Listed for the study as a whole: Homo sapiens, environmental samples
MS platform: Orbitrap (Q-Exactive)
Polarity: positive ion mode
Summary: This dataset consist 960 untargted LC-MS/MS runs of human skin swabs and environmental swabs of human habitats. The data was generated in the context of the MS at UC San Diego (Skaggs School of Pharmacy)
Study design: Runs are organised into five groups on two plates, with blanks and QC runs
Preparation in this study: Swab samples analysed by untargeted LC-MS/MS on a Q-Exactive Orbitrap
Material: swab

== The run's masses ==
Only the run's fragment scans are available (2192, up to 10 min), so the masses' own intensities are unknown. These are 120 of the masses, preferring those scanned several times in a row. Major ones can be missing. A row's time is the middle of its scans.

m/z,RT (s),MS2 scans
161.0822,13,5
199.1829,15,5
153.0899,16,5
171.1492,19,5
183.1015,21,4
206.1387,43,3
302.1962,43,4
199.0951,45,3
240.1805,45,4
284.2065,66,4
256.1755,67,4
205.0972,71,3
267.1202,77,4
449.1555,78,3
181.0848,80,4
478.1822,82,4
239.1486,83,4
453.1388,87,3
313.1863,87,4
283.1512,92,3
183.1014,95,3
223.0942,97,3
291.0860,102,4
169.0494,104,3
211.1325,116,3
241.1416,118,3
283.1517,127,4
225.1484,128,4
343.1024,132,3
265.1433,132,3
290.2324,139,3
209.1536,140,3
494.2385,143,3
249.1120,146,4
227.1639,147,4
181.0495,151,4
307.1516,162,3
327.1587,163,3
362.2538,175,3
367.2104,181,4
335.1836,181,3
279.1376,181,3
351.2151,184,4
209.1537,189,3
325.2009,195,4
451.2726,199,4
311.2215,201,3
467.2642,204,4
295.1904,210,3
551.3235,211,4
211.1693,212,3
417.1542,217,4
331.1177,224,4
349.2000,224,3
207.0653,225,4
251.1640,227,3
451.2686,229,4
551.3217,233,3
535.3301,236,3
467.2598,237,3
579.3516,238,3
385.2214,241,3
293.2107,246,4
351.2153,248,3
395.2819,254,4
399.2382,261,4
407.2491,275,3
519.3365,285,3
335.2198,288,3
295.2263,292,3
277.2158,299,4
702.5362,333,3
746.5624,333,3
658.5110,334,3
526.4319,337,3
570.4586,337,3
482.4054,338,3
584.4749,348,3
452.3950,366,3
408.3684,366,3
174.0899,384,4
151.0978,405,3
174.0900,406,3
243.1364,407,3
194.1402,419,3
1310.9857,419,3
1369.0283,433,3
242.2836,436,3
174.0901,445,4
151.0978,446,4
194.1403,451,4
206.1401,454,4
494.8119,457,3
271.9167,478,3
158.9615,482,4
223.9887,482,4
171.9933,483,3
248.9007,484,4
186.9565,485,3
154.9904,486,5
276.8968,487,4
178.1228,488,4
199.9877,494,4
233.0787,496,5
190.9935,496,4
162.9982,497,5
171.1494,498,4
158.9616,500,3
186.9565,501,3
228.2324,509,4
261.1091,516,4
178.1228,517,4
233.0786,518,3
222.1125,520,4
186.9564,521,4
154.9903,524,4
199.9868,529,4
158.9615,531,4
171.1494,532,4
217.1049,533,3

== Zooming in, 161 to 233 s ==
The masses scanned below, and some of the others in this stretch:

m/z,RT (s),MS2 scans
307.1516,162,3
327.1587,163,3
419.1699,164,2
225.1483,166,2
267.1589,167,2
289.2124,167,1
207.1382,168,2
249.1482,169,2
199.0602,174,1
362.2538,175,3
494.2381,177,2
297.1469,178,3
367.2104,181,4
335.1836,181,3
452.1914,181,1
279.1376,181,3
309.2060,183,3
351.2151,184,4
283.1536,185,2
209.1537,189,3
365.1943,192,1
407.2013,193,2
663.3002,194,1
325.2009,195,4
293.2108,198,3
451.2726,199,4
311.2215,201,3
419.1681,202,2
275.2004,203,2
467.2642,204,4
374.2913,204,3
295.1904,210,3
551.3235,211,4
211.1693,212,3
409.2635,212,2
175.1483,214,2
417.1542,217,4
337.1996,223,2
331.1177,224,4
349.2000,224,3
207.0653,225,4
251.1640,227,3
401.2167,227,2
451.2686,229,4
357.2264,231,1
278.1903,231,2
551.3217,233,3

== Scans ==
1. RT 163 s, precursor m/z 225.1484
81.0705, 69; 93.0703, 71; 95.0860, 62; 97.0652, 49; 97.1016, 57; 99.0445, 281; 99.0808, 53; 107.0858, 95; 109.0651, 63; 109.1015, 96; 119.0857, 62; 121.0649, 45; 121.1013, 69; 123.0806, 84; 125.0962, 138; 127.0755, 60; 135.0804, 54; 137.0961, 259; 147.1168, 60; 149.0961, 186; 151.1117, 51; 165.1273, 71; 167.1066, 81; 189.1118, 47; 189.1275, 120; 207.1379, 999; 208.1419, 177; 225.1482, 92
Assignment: Composition C13H21O3+; not identified further.
Annotated peaks: m/z 225.1482 C13H21O3+ (precursor); m/z 207.1379 C13H19O2+ (loss of H2O); m/z 189.1275 C13H17O+ (loss of 2 H2O); m/z 167.1066 C10H15O2+ (loss of C3H6O); m/z 165.1273 C11H17O+ (loss of C2H4O2); m/z 151.1117 C10H15O+ (loss of C3H6O2); m/z 149.0961 C10H13O+ (loss of C3H8O2); m/z 147.1168 C11H15+ (loss of C2H6O3); m/z 137.0961 C9H13O+ (loss of C4H8O2); m/z 135.0804 C9H11O+ (loss of C4H10O2); m/z 127.0755 C7H11O2+ (loss of C6H10O); m/z 121.1013 C9H13+; m/z 121.0649 C8H9O+; m/z 119.0857 C9H11+; m/z 109.1015 C8H13+; m/z 109.0651 C7H9O+; m/z 107.0858 C8H11+; m/z 99.0808 C6H11O+; m/z 99.0445 C5H7O2+; m/z 97.1016 C7H13+; m/z 97.0652 C6H9O+; m/z 95.0860 C7H11+; m/z 93.0703 C7H9+; m/z 81.0705 C6H9+

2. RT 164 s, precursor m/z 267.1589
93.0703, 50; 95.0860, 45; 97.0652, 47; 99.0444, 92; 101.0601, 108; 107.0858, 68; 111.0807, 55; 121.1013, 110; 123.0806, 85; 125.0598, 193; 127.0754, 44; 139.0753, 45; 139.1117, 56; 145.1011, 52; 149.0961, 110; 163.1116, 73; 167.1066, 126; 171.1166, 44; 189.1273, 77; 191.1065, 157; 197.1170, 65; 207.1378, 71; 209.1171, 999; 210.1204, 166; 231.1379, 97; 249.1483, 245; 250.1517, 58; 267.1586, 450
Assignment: Composition C15H23O4+; not identified further.
Annotated peaks: m/z 267.1586 C15H23O4+ (precursor); m/z 249.1483 C15H21O3+ (loss of H2O); m/z 231.1379 C15H19O2+ (loss of 2 H2O); m/z 209.1171 C12H17O3+ (loss of C3H6O); m/z 207.1378 C13H19O2+ (loss of C2H4O2); m/z 197.1170 C11H17O3+ (loss of C4H6O); m/z 191.1065 C12H15O2+ (loss of C3H8O2); m/z 189.1273 C13H17O+ (loss of C2H6O3); m/z 171.1166 C13H15+; m/z 167.1066 C10H15O2+; m/z 163.1116 C11H15O+; m/z 149.0961 C10H13O+; m/z 145.1011 C11H13+; m/z 139.1117 C9H15O+; m/z 139.0753 C8H11O2+; m/z 127.0754 C7H11O2+; m/z 125.0598 C7H9O2+; m/z 121.1013 C9H13+; m/z 111.0807 C7H11O+; m/z 107.0858 C8H11+; m/z 101.0601 C5H9O2+; m/z 99.0444 C5H7O2+; m/z 97.0652 C6H9O+; m/z 95.0860 C7H11+; m/z 93.0703 C7H9+

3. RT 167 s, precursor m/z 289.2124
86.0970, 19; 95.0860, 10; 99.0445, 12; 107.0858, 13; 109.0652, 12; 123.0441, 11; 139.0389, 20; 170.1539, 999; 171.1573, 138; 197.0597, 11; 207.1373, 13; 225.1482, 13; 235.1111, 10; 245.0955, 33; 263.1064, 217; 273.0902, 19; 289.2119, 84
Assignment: Tentatively 2-[2-hydroxyethyl-[2-(octanoylamino)ethyl]amino]acetic acid, CCCCCCCC(=O)NCCN(CCO)CC(=O)O (C14H28N2O4, [M+H]+).
Structure candidates for C14H28N2O4 [M+H]+, most likely first: 64% 2-[2-hydroxyethyl-[2-(octanoylamino)ethyl]amino]acetic acid, CCCCCCCC(=O)NCCN(CCO)CC(=O)O; 36% not listed
Annotated peaks: m/z 289.2119 C14H29N2O4+ (precursor); m/z 170.1539 C10H20NO+

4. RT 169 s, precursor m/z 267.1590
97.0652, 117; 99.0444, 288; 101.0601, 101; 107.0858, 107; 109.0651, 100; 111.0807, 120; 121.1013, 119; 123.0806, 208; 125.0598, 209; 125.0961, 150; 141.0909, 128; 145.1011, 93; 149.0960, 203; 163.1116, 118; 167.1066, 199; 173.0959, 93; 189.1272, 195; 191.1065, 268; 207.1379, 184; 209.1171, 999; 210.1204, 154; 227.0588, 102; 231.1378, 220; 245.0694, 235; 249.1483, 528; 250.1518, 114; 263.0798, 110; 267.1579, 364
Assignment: Composition C15H23O4+; not identified further.
Annotated peaks: m/z 267.1579 C15H23O4+ (precursor); m/z 249.1483 C15H21O3+ (loss of H2O); m/z 231.1378 C15H19O2+ (loss of 2 H2O); m/z 209.1171 C12H17O3+ (loss of C3H6O); m/z 207.1379 C13H19O2+ (loss of C2H4O2); m/z 191.1065 C12H15O2+ (loss of C3H8O2); m/z 189.1272 C13H17O+ (loss of C2H6O3); m/z 173.0959 C12H13O+; m/z 167.1066 C10H15O2+; m/z 163.1116 C11H15O+; m/z 149.0960 C10H13O+; m/z 145.1011 C11H13+; m/z 141.0909 C8H13O2+; m/z 125.0598 C7H9O2+; m/z 121.1013 C9H13+; m/z 111.0807 C7H11O+; m/z 109.0651 C7H9O+; m/z 107.0858 C8H11+; m/z 101.0601 C5H9O2+; m/z 99.0444 C5H7O2+; m/z 97.0652 C6H9O+

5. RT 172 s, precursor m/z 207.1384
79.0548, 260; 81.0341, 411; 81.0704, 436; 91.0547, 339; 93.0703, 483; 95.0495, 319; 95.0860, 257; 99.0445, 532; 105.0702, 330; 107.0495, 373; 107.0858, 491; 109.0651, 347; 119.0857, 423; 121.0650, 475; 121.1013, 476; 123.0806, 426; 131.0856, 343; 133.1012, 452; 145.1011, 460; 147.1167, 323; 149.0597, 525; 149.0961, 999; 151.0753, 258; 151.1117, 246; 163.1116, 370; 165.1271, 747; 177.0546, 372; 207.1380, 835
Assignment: Composition C13H19O2+; not identified further.
Annotated peaks: m/z 207.1380 C13H19O2+ (precursor); m/z 165.1271 C11H17O+ (loss of C2H2O); m/z 163.1116 C11H15O+ (loss of C2H4O); m/z 151.1117 C10H15O+ (loss of C3H4O); m/z 151.0753 C9H11O2+ (loss of C4H8); m/z 149.0961 C10H13O+ (loss of C3H6O); m/z 149.0597 C9H9O2+ (loss of C4H10); m/z 147.1167 C11H15+ (loss of C2H4O2); m/z 145.1011 C11H13+ (loss of C2H6O2); m/z 133.1012 C10H13+ (loss of C3H6O2); m/z 131.0856 C10H11+ (loss of C3H8O2); m/z 121.1013 C9H13+ (loss of C4H6O2); m/z 121.0650 C8H9O+ (loss of C5H10O); m/z 119.0857 C9H11+ (loss of C4H8O2); m/z 109.0651 C7H9O+ (loss of C6H10O); m/z 107.0858 C8H11+; m/z 107.0495 C7H7O+; m/z 105.0702 C8H9+; m/z 99.0445 C5H7O2+; m/z 95.0860 C7H11+; m/z 95.0495 C6H7O+; m/z 93.0703 C7H9+; m/z 91.0547 C7H7+; m/z 81.0704 C6H9+; m/z 81.0341 C5H5O+; m/z 79.0548 C6H7+

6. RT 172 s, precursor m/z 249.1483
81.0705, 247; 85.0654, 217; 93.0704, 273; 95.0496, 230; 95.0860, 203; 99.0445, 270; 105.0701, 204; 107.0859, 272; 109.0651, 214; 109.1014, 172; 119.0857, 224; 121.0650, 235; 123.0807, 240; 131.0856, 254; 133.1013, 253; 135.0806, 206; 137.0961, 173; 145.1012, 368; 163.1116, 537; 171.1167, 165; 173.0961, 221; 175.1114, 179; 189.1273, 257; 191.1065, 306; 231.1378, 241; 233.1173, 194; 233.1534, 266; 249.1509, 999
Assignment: Level 3: C15H20O3 | [M+H]+ | Eremofortin B or isomer | C=C(C)C1CC2(C)C(=CC1=O)C1OC1C(O)C2C The spectrum does not separate it from CC(C)=C1CC2(C)C(=CC1=O)C1OC1C(O)C2C. Class: Organoheterocyclic compounds > Oxepanes.
Annotated peaks: m/z 249.1509 C15H21O3+ (precursor); m/z 191.1065 C12H15O2+ (loss of C3H6O); m/z 189.1273 C13H17O+ (loss of C2H4O2); m/z 175.1114 C12H15O+ (loss of C3H6O2); m/z 173.0961 C12H13O+ (loss of C3H8O2); m/z 163.1116 C11H15O+ (loss of C4H6O2); m/z 145.1012 C11H13+; m/z 137.0961 C9H13O+; m/z 135.0806 C9H11O+; m/z 133.1013 C10H13+; m/z 131.0856 C10H11+; m/z 121.0650 C8H9O+; m/z 119.0857 C9H11+; m/z 109.0651 C7H9O+; m/z 107.0859 C8H11+; m/z 105.0701 C8H9+; m/z 95.0860 C7H11+; m/z 95.0496 C6H7O+; m/z 93.0704 C7H9+; m/z 81.0705 C6H9+

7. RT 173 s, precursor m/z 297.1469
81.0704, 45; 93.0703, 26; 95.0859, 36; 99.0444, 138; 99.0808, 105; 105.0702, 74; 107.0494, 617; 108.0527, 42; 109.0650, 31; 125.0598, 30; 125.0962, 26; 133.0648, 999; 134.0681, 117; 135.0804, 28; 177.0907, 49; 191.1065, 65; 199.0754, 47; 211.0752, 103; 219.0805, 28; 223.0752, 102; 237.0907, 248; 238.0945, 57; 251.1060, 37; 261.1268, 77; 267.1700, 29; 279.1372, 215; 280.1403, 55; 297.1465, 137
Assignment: Composition C19H21O3+; not identified further.
Annotated peaks: m/z 297.1465 C19H21O3+ (precursor); m/z 279.1372 C19H19O2+ (loss of H2O); m/z 261.1268 C19H17O+ (loss of 2 H2O); m/z 237.0907 C16H13O2+ (loss of C3H8O); m/z 223.0752 C15H11O2+ (loss of C4H10O); m/z 211.0752 C14H11O2+ (loss of C5H10O); m/z 199.0754 C13H11O2+ (loss of C6H10O); m/z 191.1065 C12H15O2+; m/z 177.0907 C11H13O2+; m/z 133.0648 C9H9O+; m/z 107.0494 C7H7O+; m/z 105.0702 C8H9+; m/z 99.0808 C6H11O+; m/z 99.0444 C5H7O2+; m/z 81.0704 C6H9+

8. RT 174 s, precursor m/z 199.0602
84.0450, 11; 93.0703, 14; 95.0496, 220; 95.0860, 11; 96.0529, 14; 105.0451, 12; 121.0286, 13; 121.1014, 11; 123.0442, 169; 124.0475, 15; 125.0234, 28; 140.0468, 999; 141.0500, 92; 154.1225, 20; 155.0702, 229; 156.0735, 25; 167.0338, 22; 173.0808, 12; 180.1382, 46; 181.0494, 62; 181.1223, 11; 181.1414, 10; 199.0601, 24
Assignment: Level 2: Syringic acid | C9H10O5 | [M+H]+ | c1(OC)cc(C(=O)O)cc(OC)c1O. Compound class: Benzenoids / Benzene and substituted derivatives.
Annotated peaks: m/z 199.0601 C9H11O5+ (precursor); m/z 181.0494 C9H9O4+ (loss of H2O); m/z 167.0338 C8H7O4+ (loss of CH4O); m/z 155.0702 C8H11O3+ (loss of CO2); m/z 140.0468 C7H8O3+•; m/z 125.0234 C6H5O3+ (loss of C3H6O2); m/z 123.0442 C7H7O2+ (loss of C2H4O3); m/z 121.0286 C7H5O2+ (loss of C2H6O3); m/z 95.0496 C6H7O+

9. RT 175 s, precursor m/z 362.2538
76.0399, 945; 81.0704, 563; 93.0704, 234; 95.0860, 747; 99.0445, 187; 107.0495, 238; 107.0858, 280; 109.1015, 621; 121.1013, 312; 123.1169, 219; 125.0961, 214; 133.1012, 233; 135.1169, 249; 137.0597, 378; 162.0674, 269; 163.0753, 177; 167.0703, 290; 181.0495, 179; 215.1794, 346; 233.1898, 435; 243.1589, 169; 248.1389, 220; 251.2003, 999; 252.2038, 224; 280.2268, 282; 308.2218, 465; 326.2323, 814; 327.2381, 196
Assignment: Likely formula C18H35NO6 ([M+H]+, ion C18H36NO6+). Class: Carboxylic acids and derivatives.
Structure candidates for C18H35NO6 [M+H]+, most likely first: 16% O=C(O)CNC(=O)CCCCCCCC(O)C(O)CCCCCCO (in silico); 84% not listed
Annotated peaks: m/z 326.2323 C18H32NO4+ (loss of 2 H2O); m/z 308.2218 C18H30NO3+ (loss of 3 H2O); m/z 280.2268 C17H30NO2+; m/z 251.2003 C16H27O2+; m/z 243.1589 C13H23O4+; m/z 233.1898 C16H25O+; m/z 215.1794 C16H23+; m/z 181.0495 C9H9O4+; m/z 167.0703 C9H11O3+; m/z 163.0753 C10H11O2+; m/z 162.0674 C10H10O2+•; m/z 137.0597 C8H9O2+; m/z 135.1169 C10H15+; m/z 133.1012 C10H13+; m/z 123.1169 C9H15+; m/z 121.1013 C9H13+; m/z 109.1015 C8H13+; m/z 107.0858 C8H11+; m/z 107.0495 C7H7O+; m/z 99.0445 C5H7O2+; m/z 95.0860 C7H11+; m/z 93.0704 C7H9+; m/z 81.0704 C6H9+; m/z 76.0399 C2H6NO2+

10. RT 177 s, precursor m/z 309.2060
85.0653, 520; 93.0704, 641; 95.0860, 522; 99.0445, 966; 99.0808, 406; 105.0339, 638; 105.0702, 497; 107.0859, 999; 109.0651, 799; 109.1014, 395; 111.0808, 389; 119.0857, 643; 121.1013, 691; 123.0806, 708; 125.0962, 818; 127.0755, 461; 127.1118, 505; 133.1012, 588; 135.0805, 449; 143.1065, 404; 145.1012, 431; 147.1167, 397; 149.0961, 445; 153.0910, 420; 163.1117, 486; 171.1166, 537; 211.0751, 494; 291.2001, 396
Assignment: Composition C18H29O4+; not identified further.
Annotated peaks: m/z 163.1117 C11H15O+; m/z 153.0910 C9H13O2+; m/z 149.0961 C10H13O+; m/z 147.1167 C11H15+; m/z 145.1012 C11H13+; m/z 143.1065 C8H15O2+; m/z 135.0805 C9H11O+; m/z 133.1012 C10H13+; m/z 127.1118 C8H15O+; m/z 127.0755 C7H11O2+; m/z 121.1013 C9H13+; m/z 119.0857 C9H11+; m/z 111.0808 C7H11O+; m/z 109.1014 C8H13+; m/z 109.0651 C7H9O+; m/z 107.0859 C8H11+; m/z 105.0702 C8H9+; m/z 105.0339 C7H5O+; m/z 99.0808 C6H11O+; m/z 99.0445 C5H7O2+; m/z 95.0860 C7H11+; m/z 93.0704 C7H9+; m/z 85.0653 C5H9O+

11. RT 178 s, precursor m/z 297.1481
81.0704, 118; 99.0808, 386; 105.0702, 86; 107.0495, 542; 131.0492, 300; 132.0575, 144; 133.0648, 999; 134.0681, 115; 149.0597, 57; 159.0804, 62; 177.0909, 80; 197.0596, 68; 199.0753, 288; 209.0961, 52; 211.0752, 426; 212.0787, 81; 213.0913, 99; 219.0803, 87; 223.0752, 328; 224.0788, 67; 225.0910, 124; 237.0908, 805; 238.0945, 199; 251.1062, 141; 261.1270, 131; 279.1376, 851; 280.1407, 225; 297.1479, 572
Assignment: Composition C19H21O3+; not identified further.
Annotated peaks: m/z 297.1479 C19H21O3+ (precursor); m/z 279.1376 C19H19O2+ (loss of H2O); m/z 261.1270 C19H17O+ (loss of 2 H2O); m/z 251.1062 C17H15O2+ (loss of C2H6O); m/z 237.0908 C16H13O2+ (loss of C3H8O); m/z 225.0910 C15H13O2+ (loss of C4H8O); m/z 223.0752 C15H11O2+ (loss of C4H10O); m/z 219.0803 C16H11O+; m/z 213.0913 C14H13O2+ (loss of C5H8O); m/z 211.0752 C14H11O2+ (loss of C5H10O); m/z 209.0961 C15H13O+ (loss of C4H8O2); m/z 199.0753 C13H11O2+ (loss of C6H10O); m/z 197.0596 C13H9O2+; m/z 177.0909 C11H13O2+; m/z 159.0804 C11H11O+; m/z 149.0597 C9H9O2+; m/z 133.0648 C9H9O+; m/z 132.0575 C9H8O+•; m/z 131.0492 C9H7O+; m/z 107.0495 C7H7O+; m/z 105.0702 C8H9+; m/z 99.0808 C6H11O+; m/z 81.0704 C6H9+

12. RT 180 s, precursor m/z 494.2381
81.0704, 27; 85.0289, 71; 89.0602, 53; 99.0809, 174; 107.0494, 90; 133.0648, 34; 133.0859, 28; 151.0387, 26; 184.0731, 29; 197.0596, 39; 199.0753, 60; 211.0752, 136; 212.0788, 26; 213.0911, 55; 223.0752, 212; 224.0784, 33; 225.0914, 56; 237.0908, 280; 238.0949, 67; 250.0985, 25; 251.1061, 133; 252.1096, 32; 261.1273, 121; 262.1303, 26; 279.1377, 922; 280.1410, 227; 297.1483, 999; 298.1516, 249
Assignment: Likely formula C25H32O9 ([M+NH4]+, ion C25H36NO9+).
Annotated peaks: m/z 297.1483 C19H21O3+; m/z 261.1273 C19H17O+; m/z 251.1061 C17H15O2+; m/z 237.0908 C16H13O2+; m/z 225.0914 C15H13O2+; m/z 223.0752 C15H11O2+; m/z 213.0911 C14H13O2+; m/z 211.0752 C14H11O2+; m/z 199.0753 C13H11O2+; m/z 107.0494 C7H7O+; m/z 99.0809 C6H11O+; m/z 89.0602 C4H9O2+; m/z 85.0289 C4H5O2+

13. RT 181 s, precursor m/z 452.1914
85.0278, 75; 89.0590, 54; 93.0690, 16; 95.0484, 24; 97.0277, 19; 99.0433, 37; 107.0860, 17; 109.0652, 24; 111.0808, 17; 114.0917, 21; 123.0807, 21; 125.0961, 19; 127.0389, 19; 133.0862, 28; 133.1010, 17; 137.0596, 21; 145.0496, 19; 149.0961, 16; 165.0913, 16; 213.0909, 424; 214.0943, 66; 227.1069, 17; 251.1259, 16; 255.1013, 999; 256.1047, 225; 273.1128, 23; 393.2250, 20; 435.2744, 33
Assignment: Ion formula probably C22H30NO9+. Another ion of the same compound would help confirm this.
Annotated peaks: m/z 255.1013 C16H15O3+; m/z 213.0909 C14H13O2+; m/z 89.0590 C4H9O2+; m/z 85.0278 C4H5O2+

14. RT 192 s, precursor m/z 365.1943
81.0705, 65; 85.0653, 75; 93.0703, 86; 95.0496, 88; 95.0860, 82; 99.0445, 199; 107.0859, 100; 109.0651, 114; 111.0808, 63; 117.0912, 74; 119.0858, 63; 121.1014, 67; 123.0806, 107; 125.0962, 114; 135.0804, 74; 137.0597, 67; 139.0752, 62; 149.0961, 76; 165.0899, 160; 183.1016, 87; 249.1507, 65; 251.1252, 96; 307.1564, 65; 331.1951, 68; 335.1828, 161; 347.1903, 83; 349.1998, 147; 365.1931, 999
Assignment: Ion formula probably C18H30NaO6+. Another ion of the same compound would help confirm this.
Annotated peaks: m/z 365.1931 C18H30NaO6+ (precursor); m/z 335.1828 C17H28NaO5+ (loss of CH2O); m/z 251.1252 C12H20NaO4+; m/z 183.1016 C10H15O3+; m/z 149.0961 C10H13O+; m/z 139.0752 C8H11O2+; m/z 137.0597 C8H9O2+; m/z 135.0804 C9H11O+; m/z 121.1014 C9H13+; m/z 119.0858 C9H11+; m/z 117.0912 C6H13O2+; m/z 111.0808 C7H11O+; m/z 109.0651 C7H9O+; m/z 107.0859 C8H11+; m/z 99.0445 C5H7O2+; m/z 95.0860 C7H11+; m/z 95.0496 C6H7O+; m/z 93.0703 C7H9+; m/z 85.0653 C5H9O+; m/z 81.0705 C6H9+

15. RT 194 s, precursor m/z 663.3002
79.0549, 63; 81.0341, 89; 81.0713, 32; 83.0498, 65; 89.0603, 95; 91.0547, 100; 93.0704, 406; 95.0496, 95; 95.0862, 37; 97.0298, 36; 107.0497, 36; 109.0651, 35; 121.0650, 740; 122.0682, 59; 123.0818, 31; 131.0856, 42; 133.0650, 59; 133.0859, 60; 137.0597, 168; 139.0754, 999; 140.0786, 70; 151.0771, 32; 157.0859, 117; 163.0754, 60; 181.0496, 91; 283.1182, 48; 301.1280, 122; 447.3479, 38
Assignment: Likely formula C34H46O13 ([M+H]+, ion C34H47O13+).
Annotated peaks: m/z 301.1280 C14H21O7+; m/z 283.1182 C14H19O6+; m/z 181.0496 C9H9O4+; m/z 163.0754 C10H11O2+; m/z 157.0859 C8H13O3+; m/z 139.0754 C8H11O2+; m/z 137.0597 C8H9O2+; m/z 133.0859 C6H13O3+; m/z 133.0650 C9H9O+; m/z 131.0856 C10H11+; m/z 121.0650 C8H9O+; m/z 95.0496 C6H7O+; m/z 93.0704 C7H9+; m/z 91.0547 C7H7+; m/z 89.0603 C4H9O2+; m/z 83.0498 C5H7O+; m/z 81.0341 C5H5O+; m/z 79.0549 C6H7+

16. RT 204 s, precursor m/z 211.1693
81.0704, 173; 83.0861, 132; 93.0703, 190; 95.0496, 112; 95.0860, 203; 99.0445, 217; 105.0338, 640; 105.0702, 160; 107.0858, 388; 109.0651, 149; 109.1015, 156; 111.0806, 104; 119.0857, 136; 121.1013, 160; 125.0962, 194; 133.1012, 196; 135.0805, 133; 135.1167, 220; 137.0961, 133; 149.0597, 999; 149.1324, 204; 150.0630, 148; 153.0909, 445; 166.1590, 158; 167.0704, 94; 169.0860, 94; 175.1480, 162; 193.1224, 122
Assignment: Likely formula C13H22O2 ([M+H]+, ion C13H23O2+).
Annotated peaks: m/z 175.1480 C13H19+ (loss of 2 H2O); m/z 153.0909 C9H13O2+ (loss of C4H10); m/z 149.1324 C11H17+ (loss of C2H6O2); m/z 137.0961 C9H13O+ (loss of C4H10O); m/z 135.1167 C10H15+ (loss of C3H8O2); m/z 133.1012 C10H13+; m/z 121.1013 C9H13+ (loss of C4H10O2); m/z 111.0806 C7H11O+; m/z 109.1015 C8H13+; m/z 109.0651 C7H9O+; m/z 107.0858 C8H11+; m/z 105.0702 C8H9+; m/z 99.0445 C5H7O2+; m/z 95.0860 C7H11+; m/z 95.0496 C6H7O+; m/z 93.0703 C7H9+; m/z 83.0861 C6H11+; m/z 81.0704 C6H9+

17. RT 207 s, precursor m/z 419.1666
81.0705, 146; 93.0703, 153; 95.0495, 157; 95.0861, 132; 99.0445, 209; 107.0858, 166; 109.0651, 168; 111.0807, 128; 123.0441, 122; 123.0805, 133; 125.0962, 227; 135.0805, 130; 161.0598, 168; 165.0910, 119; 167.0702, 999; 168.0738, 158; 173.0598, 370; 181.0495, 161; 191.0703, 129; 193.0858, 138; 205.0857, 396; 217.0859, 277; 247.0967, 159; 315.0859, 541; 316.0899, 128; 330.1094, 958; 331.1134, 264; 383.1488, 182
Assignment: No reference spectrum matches. Formula candidates: C20H28NaO8+, score 0.14. Fragments with one fitting formula: 135.0805 C9H11O+, 123.0441 C7H7O2+, 111.0807 C7H11O+, 109.0651 C7H9O+, 107.0858 C8H11+, 99.0445 C5H7O2+, 95.0861 C7H11+, 95.0495 C6H7O+, 93.0703 C7H9+, 81.0705 C6H9+.

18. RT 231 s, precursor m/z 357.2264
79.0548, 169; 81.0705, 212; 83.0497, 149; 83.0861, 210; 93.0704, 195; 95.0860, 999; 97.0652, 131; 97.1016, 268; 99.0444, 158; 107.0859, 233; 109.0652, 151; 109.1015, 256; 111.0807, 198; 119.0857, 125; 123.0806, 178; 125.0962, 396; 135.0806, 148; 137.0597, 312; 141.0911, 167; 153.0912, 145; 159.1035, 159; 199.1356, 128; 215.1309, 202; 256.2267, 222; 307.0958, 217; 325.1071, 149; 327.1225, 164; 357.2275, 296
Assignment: Likely formula C19H32O6 ([M+H]+, ion C19H33O6+).
Annotated peaks: m/z 357.2275 C19H33O6+ (precursor); m/z 153.0912 C9H13O2+; m/z 141.0911 C8H13O2+; m/z 137.0597 C8H9O2+; m/z 135.0806 C9H11O+; m/z 119.0857 C9H11+; m/z 111.0807 C7H11O+; m/z 109.1015 C8H13+; m/z 109.0652 C7H9O+; m/z 107.0859 C8H11+; m/z 99.0444 C5H7O2+; m/z 97.1016 C7H13+; m/z 97.0652 C6H9O+; m/z 95.0860 C7H11+; m/z 93.0704 C7H9+; m/z 83.0861 C6H11+; m/z 83.0497 C5H7O+; m/z 81.0705 C6H9+; m/z 79.0548 C6H7+

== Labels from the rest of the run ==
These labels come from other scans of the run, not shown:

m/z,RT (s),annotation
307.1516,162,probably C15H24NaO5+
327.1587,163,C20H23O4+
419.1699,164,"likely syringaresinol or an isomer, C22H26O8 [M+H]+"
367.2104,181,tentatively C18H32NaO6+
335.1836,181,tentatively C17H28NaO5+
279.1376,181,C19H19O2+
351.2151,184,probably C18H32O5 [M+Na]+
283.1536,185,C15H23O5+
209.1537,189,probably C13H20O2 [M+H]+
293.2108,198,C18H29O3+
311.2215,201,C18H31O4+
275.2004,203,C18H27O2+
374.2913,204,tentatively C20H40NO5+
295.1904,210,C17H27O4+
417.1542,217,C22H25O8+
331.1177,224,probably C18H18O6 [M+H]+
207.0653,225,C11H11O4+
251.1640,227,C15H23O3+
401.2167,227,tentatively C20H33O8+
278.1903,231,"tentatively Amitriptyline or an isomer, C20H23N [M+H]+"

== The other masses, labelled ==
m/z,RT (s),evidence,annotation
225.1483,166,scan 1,C13H21O3+
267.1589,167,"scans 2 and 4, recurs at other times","C15H23O4+ (perhaps background, or a peak's tail)"
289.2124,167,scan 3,"tentatively 2-[2-hydroxyethyl-[2-(octanoylamino)ethyl]amino]acetic acid, C14H28N2O4 [M+H]+, usually a lab contaminant"
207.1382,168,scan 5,C13H19O2+
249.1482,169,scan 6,"tentatively Eremofortin B or an isomer, C15H20O3 [M+H]+"
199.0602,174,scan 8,"putatively Syringic acid, C9H10O5 [M+H]+"
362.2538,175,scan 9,probably C18H35NO6 [M+H]+
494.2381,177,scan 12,probably C25H32O9 [M+NH4]+
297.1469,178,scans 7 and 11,C19H21O3+
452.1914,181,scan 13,tentatively C22H30NO9+
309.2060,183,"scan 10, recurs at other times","C18H29O4+ (perhaps background, or a peak's tail)"
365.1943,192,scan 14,tentatively C18H30NaO6+
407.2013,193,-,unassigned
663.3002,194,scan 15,probably C34H46O13 [M+H]+
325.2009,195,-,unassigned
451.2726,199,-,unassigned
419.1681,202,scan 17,unassigned
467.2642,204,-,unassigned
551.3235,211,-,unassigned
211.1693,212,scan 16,probably C13H22O2 [M+H]+
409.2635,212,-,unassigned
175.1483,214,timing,probably [M+H-2H2O]+ of the molecule that gives 211.1693 (C13H22O2)
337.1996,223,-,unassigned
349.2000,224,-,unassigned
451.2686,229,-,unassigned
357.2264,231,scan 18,probably C19H32O6 [M+H]+
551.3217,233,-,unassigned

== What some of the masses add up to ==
- At 212 s, 2 masses probably come from one molecule, C13H22O2: 211.1693 [M+H]+ and 175.1483 [M+H-2H2O]+.